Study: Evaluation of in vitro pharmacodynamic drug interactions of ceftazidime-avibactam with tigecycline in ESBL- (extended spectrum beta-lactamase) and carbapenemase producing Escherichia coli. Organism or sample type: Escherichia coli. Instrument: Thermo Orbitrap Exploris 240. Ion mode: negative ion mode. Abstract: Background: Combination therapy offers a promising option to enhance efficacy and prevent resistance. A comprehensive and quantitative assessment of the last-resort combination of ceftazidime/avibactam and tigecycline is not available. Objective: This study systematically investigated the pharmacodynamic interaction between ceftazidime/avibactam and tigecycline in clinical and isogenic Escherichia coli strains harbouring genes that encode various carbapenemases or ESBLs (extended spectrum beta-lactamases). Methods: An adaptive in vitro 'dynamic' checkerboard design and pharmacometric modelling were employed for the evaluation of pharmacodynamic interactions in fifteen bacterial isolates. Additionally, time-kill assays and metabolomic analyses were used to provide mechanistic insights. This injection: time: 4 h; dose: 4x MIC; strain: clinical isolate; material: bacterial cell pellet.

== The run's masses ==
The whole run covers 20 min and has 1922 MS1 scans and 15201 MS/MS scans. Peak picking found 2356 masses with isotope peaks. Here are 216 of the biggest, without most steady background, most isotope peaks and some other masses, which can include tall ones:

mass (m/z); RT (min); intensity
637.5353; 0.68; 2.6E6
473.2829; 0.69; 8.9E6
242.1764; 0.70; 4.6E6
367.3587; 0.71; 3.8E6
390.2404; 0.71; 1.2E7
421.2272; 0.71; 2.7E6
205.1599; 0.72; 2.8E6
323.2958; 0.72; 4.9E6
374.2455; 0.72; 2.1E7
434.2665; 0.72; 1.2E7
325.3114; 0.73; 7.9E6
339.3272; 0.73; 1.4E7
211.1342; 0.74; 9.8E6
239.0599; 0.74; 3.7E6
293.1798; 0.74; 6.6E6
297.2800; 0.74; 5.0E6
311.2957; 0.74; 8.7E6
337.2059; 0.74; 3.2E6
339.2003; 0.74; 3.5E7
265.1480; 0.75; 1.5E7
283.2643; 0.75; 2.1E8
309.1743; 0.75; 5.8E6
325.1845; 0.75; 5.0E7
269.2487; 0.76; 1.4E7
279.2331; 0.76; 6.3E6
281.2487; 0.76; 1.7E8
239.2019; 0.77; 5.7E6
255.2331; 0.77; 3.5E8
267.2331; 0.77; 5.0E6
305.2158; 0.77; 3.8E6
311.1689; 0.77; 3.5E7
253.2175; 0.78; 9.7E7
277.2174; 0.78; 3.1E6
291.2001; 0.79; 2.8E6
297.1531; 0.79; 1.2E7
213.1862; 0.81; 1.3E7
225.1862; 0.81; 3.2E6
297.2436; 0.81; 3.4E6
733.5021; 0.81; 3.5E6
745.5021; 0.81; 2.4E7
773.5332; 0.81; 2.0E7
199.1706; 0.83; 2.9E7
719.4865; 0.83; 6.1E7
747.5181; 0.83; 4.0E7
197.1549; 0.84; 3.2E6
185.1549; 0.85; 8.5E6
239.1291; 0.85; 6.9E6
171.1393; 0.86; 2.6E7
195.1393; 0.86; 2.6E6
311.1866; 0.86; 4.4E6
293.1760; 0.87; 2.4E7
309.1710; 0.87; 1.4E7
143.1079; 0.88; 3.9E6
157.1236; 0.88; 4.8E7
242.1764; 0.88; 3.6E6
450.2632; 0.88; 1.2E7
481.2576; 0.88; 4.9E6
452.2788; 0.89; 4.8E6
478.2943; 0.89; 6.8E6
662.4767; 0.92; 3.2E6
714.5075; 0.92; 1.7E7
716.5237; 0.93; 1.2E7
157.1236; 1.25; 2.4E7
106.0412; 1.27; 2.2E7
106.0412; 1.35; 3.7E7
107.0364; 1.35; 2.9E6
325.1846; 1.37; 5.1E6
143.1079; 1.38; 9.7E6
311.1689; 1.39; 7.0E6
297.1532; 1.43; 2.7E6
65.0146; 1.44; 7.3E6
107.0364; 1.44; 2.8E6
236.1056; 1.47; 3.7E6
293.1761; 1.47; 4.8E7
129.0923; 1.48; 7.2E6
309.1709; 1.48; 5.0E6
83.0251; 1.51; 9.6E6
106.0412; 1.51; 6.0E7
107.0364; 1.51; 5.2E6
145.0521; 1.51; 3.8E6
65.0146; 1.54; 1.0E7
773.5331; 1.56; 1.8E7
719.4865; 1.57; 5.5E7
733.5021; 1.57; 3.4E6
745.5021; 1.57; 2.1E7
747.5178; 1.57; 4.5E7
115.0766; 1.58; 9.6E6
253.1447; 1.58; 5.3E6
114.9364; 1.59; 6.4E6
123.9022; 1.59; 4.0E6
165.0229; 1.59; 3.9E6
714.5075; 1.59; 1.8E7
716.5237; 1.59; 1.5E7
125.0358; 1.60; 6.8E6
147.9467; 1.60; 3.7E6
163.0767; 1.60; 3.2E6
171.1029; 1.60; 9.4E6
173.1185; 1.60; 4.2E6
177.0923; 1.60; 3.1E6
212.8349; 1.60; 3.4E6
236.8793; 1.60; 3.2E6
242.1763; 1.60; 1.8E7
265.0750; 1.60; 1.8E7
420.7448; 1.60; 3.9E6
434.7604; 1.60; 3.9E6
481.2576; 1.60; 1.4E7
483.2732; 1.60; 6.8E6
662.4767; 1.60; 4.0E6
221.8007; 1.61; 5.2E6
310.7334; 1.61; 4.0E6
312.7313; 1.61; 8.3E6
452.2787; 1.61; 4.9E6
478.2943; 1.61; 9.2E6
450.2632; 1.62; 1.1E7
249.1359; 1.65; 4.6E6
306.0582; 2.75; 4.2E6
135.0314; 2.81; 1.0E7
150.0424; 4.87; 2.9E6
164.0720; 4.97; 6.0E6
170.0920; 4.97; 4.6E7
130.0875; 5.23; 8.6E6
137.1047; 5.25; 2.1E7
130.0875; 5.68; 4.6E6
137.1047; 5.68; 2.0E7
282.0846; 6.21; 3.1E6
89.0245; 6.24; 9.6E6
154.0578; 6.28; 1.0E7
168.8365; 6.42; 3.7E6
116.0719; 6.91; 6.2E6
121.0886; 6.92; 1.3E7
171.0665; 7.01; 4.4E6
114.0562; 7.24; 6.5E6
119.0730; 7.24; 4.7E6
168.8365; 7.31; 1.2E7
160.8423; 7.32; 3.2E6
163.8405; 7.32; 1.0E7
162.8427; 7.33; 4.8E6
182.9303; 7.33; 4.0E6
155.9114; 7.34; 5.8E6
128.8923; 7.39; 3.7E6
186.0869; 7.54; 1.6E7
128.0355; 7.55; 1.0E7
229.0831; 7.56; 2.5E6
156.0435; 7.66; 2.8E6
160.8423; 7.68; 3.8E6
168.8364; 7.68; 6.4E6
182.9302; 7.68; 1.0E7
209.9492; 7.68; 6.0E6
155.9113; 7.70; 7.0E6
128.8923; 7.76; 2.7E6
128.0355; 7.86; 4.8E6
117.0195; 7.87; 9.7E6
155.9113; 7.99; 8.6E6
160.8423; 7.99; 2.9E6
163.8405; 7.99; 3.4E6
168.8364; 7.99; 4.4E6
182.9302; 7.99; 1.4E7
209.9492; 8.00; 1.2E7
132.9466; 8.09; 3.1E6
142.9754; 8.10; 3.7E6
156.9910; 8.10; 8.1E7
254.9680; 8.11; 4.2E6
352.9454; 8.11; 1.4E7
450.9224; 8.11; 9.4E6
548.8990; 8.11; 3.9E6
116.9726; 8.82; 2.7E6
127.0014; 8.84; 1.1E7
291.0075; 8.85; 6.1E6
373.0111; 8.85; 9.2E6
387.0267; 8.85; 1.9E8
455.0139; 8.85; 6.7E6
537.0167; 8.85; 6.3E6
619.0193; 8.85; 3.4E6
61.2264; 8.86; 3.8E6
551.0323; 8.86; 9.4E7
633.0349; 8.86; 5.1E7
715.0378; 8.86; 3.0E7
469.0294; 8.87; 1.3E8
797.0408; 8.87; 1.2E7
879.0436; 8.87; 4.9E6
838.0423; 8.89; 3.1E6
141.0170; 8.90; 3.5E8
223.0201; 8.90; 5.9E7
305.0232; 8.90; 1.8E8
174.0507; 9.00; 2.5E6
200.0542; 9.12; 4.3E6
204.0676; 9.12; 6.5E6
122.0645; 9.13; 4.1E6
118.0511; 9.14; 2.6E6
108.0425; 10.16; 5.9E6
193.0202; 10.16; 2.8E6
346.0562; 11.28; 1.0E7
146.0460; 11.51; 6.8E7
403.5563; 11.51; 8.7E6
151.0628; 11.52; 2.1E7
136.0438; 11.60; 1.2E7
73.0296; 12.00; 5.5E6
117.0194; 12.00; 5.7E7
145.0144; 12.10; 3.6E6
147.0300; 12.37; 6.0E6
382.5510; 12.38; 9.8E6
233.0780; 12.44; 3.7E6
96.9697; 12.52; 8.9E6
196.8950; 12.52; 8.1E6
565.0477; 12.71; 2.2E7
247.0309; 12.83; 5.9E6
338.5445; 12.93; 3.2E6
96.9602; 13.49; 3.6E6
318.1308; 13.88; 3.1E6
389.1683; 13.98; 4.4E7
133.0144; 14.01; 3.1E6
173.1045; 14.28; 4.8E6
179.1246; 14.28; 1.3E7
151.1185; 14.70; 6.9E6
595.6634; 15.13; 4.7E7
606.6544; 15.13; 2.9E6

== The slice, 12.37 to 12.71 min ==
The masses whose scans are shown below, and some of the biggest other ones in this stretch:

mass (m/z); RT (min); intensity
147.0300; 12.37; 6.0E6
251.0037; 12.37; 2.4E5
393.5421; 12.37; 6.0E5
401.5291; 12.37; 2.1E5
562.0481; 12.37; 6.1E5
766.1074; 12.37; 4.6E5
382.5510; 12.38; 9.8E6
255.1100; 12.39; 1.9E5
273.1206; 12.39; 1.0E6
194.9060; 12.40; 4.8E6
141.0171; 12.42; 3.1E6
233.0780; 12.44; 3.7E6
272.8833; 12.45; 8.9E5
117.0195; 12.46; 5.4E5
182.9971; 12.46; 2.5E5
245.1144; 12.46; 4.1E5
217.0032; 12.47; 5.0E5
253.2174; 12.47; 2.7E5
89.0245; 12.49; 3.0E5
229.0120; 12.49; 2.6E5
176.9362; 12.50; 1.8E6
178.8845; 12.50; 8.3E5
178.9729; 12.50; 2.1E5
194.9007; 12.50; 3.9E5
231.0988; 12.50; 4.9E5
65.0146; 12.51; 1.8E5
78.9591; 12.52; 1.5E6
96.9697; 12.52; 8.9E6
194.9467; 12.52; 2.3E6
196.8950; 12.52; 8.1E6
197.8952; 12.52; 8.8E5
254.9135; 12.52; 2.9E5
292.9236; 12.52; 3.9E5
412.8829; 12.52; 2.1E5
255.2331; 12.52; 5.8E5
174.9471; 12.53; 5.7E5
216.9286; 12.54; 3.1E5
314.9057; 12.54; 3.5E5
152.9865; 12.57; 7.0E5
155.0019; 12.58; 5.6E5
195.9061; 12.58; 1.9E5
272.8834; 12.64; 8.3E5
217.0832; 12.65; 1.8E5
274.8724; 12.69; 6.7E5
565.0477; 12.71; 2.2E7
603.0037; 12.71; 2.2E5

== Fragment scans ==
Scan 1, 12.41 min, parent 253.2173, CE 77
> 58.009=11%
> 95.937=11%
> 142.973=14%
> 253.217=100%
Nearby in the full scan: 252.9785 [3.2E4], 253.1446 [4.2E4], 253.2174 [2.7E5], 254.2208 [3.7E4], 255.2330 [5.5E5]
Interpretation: Tentative composition C16H29O2-.

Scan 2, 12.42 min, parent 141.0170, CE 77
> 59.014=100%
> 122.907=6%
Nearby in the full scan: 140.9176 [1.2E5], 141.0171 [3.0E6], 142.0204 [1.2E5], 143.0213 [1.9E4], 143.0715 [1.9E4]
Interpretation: Tentative composition C4H6NaO4-. This ion alone may not settle the call.
Peak assignments:
  59.014 C2H3O2- loss of C2H3NaO2

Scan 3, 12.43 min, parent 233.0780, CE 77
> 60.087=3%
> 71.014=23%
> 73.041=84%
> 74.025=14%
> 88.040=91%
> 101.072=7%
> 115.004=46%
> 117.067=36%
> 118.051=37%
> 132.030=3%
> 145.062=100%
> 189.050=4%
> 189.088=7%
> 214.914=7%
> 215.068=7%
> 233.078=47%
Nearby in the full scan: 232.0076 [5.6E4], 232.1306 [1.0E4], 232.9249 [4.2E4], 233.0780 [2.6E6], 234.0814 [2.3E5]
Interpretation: Composition C8H13N2O6-; not identified further. Class: Carboxylic acids and derivatives.
Peak assignments:
  71.014 C3H3O2- loss of C5H10N2O4
  73.041 C2H5N2O- loss of C6H8O5
  74.025 C2H4NO2- loss of C6H9NO4
  88.040 C3H6NO2- loss of C5H7NO4
  101.072 C4H9N2O- loss of C4H4O5
  115.004 C4H3O4- loss of C4H10N2O2
  117.067 C4H9N2O2- loss of C4H4O4
  118.051 C4H8NO3- loss of C4H5NO3
  145.062 C5H9N2O3- loss of C3H4O3
  189.088 C7H13N2O4- loss of CO2
  215.068 C8H11N2O5- loss of H2O
  233.078 C8H13N2O6- (precursor)

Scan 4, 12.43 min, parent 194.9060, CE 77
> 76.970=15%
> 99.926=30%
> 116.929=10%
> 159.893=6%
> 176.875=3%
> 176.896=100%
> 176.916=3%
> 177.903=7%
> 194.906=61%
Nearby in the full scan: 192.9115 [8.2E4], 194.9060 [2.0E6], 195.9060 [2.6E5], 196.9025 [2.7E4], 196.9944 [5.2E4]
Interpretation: Likely inorganic or metal-containing ion.

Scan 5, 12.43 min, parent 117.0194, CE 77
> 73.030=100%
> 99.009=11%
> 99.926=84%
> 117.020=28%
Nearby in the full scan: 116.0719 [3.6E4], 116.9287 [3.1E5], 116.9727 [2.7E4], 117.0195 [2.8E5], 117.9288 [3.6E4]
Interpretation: Tentatively Succinic acid, O=C(O)CCC(=O)O (C4H6O4, [M-H]-). The spectrum may be mixed.
Ranked candidates for C4H6O4 [M-H]-:
  Succinic acid, O=C(O)CCC(=O)O: 60%
  none of these: 40%
Peak assignments:
  73.030 C3H5O2- loss of CO2
  99.009 C4H3O3- loss of H2O
  117.020 C4H5O4- (precursor)

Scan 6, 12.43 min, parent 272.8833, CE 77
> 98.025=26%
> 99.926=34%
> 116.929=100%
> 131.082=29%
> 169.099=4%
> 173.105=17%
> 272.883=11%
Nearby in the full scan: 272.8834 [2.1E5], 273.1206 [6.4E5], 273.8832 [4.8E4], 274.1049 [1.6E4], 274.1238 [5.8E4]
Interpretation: Likely inorganic or metal-containing ion. This scan alone may not settle the call. The spectrum may be mixed.

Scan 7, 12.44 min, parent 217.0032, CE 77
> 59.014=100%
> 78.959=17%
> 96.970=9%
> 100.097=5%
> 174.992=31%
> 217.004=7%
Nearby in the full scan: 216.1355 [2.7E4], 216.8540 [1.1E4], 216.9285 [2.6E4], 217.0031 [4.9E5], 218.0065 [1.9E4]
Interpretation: Likely inorganic or metal-containing ion. This scan alone may not settle the call.

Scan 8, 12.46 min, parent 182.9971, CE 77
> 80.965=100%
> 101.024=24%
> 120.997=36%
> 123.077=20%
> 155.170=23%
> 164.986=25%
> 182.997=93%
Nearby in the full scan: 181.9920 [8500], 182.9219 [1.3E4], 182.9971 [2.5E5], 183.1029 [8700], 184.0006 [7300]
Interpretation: Composition C4H7O6S-; not identified further.
Peak assignments:
  80.965 HO3S- loss of C4H6O3
  101.024 C4H5O3- loss of H2O3S
  120.997 C3H5O3S- loss of CH2O3
  164.986 C4H5O5S- loss of H2O
  182.997 C4H7O6S- (precursor)

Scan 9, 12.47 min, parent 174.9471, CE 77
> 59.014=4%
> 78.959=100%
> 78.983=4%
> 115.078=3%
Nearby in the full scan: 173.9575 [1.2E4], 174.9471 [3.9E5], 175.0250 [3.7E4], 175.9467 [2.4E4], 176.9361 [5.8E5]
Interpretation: Tentative composition CH4O6PS-. This scan alone may not settle the call.
Peak assignments:
  78.959 O3P- loss of CH4O3S

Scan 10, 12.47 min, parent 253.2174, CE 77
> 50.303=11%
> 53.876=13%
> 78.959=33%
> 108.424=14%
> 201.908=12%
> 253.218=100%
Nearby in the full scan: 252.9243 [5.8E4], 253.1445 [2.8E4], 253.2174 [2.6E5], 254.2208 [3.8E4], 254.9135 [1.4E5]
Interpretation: Composition C16H29O2-; not identified further. This scan alone may not settle the call.

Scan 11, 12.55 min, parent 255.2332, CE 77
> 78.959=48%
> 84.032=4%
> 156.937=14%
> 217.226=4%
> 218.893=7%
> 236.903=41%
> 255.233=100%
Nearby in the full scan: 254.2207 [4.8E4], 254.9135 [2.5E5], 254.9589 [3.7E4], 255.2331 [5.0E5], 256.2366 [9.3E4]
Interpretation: Tentative composition C16H31O2-. Some main peaks are unassigned, so the spectrum may be mixed.

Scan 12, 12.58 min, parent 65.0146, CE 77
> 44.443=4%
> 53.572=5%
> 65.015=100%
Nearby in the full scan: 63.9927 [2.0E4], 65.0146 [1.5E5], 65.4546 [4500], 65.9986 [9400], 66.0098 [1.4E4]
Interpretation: Tentative composition C3HN2-. This scan alone may not settle the call.

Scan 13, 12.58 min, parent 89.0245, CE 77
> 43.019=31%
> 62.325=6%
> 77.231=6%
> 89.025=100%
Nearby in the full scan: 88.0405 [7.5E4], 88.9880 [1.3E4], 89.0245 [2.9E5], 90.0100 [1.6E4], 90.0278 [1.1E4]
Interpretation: Composition C3H5O3-; not identified further. This scan alone may not settle the call.
Peak assignments:
  43.019 C2H3O- loss of CH2O2
  89.025 C3H5O3- (precursor)

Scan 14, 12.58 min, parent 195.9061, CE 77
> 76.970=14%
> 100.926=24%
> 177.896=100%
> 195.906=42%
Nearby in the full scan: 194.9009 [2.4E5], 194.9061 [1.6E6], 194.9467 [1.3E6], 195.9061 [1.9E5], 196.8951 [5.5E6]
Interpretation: Likely inorganic or metal-containing ion.

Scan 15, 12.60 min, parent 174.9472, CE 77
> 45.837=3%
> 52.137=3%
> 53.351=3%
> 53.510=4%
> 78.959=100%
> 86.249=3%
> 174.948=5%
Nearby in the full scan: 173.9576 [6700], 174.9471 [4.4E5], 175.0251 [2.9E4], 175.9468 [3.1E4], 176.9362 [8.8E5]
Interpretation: Tentative composition CH4O6PS-. This scan alone may not settle the call.
Peak assignments:
  78.959 O3P- loss of CH4O3S
  174.948 CH4O6PS- (precursor)

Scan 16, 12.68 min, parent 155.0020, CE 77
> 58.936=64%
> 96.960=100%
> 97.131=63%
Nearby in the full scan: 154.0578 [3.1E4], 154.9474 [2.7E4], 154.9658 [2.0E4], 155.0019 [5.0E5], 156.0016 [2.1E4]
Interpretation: Tentative composition C3H7O5S-.

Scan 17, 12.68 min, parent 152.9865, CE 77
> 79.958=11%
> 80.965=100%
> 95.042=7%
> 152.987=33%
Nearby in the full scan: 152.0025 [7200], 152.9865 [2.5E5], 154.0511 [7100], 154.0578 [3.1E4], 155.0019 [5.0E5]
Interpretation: Likely formula C3H6O5S ([M-H]-, ion C3H5O5S-).
Ranked candidates for C3H6O5S [M-H]-:
  2-oxopropyl hydrogen sulfate, CC(=O)COS(=O)(=O)O: 27%
  3-Sulfopropanoic acid, O=C(O)CCS(=O)(=O)O: 13%
  3-sulfolactaldehyde, O=CC(O)CS(=O)(=O)O: 7%
  2-methoxy-2-oxoethanesulfonic acid, COC(=O)CS(=O)(=O)O: 3%
  none of these: 50%
Peak assignments:
  80.965 HO3S- loss of C3H4O2
  152.987 C3H5O5S- (precursor)

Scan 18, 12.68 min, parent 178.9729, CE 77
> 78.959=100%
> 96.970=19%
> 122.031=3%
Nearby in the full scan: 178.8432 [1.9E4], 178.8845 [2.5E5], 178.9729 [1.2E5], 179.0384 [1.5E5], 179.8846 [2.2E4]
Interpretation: Tentative composition C2H5NaO6P-. This ion alone may not settle the call. The spectrum may be mixed.
Peak assignments:
  78.959 O3P- loss of C2H5NaO3
  96.970 H2O4P- loss of C2H3NaO2

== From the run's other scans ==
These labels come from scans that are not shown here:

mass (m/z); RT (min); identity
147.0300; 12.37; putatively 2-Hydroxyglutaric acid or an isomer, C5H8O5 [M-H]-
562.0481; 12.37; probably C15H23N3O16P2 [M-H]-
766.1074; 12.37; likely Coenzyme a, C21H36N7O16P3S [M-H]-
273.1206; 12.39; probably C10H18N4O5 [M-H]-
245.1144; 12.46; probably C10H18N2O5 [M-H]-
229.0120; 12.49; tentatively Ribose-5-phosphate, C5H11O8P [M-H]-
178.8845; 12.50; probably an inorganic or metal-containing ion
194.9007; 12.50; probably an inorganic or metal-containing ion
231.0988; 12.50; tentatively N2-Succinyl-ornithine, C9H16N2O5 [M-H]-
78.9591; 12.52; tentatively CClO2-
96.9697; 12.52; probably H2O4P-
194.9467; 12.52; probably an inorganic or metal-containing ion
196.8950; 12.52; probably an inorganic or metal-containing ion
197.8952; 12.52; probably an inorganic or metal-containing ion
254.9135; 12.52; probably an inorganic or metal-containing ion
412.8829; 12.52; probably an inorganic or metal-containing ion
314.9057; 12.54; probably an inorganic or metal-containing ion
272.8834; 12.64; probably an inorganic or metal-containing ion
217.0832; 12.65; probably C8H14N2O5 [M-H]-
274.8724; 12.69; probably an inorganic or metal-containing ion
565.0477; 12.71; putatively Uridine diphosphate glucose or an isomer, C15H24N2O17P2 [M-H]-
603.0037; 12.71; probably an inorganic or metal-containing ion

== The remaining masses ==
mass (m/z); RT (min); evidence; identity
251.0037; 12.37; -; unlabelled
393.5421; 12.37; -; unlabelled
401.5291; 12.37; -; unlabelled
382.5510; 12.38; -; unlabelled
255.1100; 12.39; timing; probably [M-H-H2O]- of the molecule that gives 273.1206 (C10H18N4O5)
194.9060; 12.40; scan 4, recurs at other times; probably an inorganic or metal-containing ion (perhaps background, or a peak's tail)
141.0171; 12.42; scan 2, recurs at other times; tentatively C4H6NaO4- (perhaps background, or a peak's tail)
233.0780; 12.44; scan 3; C8H13N2O6-
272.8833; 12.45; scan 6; probably an inorganic or metal-containing ion
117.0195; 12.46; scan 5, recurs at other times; tentatively Succinic acid, C4H6O4 [M-H]- (the spectrum may be mixed) (perhaps background, or a peak's tail)
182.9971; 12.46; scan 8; C4H7O6S-
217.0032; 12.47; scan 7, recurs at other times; probably an inorganic or metal-containing ion (perhaps background, or a peak's tail)
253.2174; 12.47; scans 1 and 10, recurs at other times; tentatively C16H29O2- (perhaps background, or a peak's tail)
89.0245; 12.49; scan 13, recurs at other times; probably C3H5O3- (perhaps background, or a peak's tail)
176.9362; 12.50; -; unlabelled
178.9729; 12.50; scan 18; tentatively C2H5NaO6P- (the spectrum may be mixed)
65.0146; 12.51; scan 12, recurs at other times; tentatively C3HN2- (perhaps background, or a peak's tail)
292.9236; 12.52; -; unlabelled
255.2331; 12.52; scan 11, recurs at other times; tentatively C16H31O2- (the spectrum may be mixed) (perhaps background, or a peak's tail)
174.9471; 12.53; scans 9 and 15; tentatively CH4O6PS-
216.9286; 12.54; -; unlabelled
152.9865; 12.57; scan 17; probably C3H6O5S [M-H]-
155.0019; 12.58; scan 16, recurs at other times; tentatively C3H7O5S- (perhaps background, or a peak's tail)
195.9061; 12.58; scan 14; probably an inorganic or metal-containing ion

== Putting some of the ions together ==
- At 12.39 min, 2 masses probably come from one molecule, C10H18N4O5: 273.1206 [M-H]- and 255.1100 [M-H-H2O]-.